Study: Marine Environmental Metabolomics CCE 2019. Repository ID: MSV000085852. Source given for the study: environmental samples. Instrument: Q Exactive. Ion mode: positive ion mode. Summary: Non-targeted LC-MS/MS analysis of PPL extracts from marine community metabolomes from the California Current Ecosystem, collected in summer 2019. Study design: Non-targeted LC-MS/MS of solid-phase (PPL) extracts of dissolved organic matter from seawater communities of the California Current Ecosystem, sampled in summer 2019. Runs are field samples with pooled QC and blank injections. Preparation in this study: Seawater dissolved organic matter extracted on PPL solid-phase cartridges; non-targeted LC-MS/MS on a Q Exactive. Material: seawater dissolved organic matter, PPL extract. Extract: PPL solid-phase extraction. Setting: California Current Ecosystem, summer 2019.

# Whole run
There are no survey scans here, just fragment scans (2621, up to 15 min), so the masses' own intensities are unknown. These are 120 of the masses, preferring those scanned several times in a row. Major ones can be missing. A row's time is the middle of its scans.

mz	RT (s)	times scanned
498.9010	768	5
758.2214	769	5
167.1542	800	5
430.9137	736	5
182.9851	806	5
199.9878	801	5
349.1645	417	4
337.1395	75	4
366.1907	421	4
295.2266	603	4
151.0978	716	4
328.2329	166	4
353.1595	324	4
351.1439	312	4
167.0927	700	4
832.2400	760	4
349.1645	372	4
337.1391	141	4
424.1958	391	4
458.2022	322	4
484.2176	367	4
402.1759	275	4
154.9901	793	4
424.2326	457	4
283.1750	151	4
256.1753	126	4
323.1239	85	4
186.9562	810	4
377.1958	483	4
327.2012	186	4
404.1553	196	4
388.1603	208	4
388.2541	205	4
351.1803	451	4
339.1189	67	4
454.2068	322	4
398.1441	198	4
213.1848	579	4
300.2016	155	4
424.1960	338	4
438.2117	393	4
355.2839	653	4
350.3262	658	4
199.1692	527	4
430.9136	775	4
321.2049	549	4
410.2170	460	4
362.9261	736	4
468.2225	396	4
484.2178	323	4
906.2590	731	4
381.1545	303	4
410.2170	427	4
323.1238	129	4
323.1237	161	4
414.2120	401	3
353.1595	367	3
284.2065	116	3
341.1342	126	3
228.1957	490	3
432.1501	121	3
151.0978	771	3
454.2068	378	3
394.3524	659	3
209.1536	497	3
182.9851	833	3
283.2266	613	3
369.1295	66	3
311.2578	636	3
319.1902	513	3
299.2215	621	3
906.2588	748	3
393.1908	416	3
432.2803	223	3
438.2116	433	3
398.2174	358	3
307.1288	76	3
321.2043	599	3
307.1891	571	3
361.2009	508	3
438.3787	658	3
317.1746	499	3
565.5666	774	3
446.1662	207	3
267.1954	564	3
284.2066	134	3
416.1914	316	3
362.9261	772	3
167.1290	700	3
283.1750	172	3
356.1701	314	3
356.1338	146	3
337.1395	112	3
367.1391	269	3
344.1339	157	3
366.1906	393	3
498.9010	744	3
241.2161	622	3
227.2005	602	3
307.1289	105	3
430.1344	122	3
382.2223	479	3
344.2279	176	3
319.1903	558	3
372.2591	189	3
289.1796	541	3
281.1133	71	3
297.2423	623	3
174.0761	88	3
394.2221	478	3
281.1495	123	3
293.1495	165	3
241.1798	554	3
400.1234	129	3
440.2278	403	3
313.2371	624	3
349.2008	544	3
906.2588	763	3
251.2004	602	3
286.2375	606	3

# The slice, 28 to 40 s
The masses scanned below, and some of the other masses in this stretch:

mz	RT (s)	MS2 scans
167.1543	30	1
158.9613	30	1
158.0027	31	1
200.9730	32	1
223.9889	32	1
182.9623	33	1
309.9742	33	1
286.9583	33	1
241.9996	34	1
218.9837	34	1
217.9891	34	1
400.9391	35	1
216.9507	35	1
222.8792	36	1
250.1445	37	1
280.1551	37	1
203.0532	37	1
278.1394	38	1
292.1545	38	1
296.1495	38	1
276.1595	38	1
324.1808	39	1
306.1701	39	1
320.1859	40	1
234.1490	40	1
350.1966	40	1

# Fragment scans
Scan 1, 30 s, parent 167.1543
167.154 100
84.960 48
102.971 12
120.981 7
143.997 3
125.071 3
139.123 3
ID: Likely inorganic or metal-containing ion. This scan alone may not settle the call. Confidence 0.78.

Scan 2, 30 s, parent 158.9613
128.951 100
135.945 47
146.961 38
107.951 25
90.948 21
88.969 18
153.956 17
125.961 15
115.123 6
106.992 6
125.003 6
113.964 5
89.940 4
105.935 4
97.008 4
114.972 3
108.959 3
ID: Likely salt cluster ion. Confidence 0.80.

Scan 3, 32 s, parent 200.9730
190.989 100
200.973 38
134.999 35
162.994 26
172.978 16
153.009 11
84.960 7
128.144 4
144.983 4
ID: Reads as calcium adduct ion (CaC8H3NO3+). Confidence 0.93.

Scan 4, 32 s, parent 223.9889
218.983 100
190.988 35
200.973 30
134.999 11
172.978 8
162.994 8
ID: Likely metal adduct ion. Confidence 0.58.

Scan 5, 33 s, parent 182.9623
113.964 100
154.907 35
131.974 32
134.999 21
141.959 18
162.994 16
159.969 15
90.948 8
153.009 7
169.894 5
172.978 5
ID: Likely inorganic or metal-containing ion. This scan alone may not settle the call. Confidence 0.78.

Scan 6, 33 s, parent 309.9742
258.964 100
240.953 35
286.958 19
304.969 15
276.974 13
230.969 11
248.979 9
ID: Likely inorganic or metal-containing ion. Confidence 0.80.

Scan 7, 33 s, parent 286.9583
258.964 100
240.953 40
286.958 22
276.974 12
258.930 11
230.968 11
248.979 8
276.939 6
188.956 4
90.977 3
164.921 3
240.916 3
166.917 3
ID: Likely inorganic or metal-containing ion. Confidence 0.80.

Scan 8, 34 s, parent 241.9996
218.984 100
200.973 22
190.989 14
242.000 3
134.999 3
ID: Likely inorganic or metal-containing ion. Confidence 0.80.

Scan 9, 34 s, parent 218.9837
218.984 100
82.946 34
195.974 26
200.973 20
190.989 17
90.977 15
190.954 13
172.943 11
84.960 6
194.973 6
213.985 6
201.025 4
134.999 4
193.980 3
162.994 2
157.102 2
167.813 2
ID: Likely inorganic or metal-containing ion. Confidence 0.80.

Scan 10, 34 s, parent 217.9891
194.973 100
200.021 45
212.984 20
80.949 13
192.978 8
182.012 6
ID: Likely inorganic or metal-containing ion. Confidence 0.80.

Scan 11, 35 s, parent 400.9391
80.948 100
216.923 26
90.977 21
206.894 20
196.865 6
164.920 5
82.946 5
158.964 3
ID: Likely inorganic or metal-containing ion. Confidence 0.80.

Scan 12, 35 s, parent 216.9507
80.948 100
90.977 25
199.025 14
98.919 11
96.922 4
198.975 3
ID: Likely inorganic or metal-containing ion. Confidence 0.80.

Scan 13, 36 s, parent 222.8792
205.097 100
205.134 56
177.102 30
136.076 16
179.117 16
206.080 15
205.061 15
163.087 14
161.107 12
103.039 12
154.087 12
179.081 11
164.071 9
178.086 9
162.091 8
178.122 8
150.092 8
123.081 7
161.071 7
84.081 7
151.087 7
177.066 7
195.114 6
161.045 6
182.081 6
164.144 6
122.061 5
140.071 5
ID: No confident match or formula.

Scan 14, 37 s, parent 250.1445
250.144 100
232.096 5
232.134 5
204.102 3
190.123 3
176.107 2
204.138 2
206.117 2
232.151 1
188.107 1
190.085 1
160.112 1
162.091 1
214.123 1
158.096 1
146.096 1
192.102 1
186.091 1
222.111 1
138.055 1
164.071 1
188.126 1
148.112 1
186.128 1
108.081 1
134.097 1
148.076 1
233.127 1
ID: The ion is C14H20NO3+. Confidence 1.00.
Fragment ions:
  108.081 = C7H10N+
  134.097 = C9H12N+
  138.055 = C7H8NO2+
  146.096 = C10H12N+
  148.076 = C9H10NO+
  148.112 = C10H14N+
  158.096 = C11H12N+
  160.112 = C11H14N+
  162.091 = C10H12NO+
  164.071 = C9H10NO2+
  176.107 = C11H14NO+
  186.091 = C12H12NO+
  186.128 = C13H16N+
  188.107 = C12H14NO+
  190.123 = C12H16NO+
  192.102 = C11H14NO2+
  204.102 = C12H14NO2+
  204.138 = C13H18NO+
  206.117 = C12H16NO2+
  214.123 = C14H16NO+
  232.134 = C14H18NO2+
  250.144 = C14H20NO3+ (precursor)

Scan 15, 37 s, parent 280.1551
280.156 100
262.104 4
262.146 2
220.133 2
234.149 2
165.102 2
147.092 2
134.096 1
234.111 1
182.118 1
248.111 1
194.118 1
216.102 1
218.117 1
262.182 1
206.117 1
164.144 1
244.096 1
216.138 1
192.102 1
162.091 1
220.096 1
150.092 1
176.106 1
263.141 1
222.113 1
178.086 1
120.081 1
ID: Best ion formula, uncertain: C15H22NO4+.

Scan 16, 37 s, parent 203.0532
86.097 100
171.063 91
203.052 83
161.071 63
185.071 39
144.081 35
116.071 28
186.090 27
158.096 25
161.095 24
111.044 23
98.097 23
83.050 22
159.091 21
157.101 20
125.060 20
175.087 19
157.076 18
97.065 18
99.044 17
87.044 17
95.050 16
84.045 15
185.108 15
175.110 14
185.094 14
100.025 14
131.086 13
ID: By mass alone: 131.086 C10H11+, 125.060 C7H9O2+, 111.044 C6H7O2+, 99.044 C5H7O2+, 87.044 C4H7O2+, 84.045 C4H6NO+.

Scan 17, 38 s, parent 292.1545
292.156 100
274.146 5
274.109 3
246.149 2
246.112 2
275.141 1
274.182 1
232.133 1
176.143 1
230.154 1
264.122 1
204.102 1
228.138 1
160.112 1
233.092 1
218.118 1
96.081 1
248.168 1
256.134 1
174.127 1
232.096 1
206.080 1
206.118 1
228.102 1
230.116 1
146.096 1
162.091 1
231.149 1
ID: The ion is C16H22NO4+.

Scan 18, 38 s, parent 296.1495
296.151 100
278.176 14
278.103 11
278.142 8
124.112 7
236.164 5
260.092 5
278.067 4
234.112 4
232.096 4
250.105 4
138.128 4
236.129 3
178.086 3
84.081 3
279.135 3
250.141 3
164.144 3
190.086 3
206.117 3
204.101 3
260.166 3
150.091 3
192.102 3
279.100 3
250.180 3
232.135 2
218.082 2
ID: Best ion formula, uncertain: C15H22NO5+.

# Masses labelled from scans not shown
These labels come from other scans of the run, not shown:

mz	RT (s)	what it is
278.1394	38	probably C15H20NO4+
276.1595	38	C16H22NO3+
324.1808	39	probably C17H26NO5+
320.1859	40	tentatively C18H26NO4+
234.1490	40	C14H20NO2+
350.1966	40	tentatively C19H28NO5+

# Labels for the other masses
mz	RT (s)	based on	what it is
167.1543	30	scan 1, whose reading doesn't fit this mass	unassigned
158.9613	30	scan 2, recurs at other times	probably a salt cluster ion (perhaps background, or a peak's tail)
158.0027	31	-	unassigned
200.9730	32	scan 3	probably a calcium adduct ion
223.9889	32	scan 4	probably a metal adduct ion
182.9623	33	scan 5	probably an inorganic or metal-containing ion
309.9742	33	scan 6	probably an inorganic or metal-containing ion
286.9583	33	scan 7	probably an inorganic or metal-containing ion
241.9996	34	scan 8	probably an inorganic or metal-containing ion
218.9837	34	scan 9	probably an inorganic or metal-containing ion
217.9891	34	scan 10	probably an inorganic or metal-containing ion
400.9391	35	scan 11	probably an inorganic or metal-containing ion
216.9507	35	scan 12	probably an inorganic or metal-containing ion
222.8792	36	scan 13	unassigned
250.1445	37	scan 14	C14H20NO3+
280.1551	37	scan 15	tentatively C15H22NO4+
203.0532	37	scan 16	unassigned
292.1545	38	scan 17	probably C16H22NO4+
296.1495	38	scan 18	tentatively C15H22NO5+
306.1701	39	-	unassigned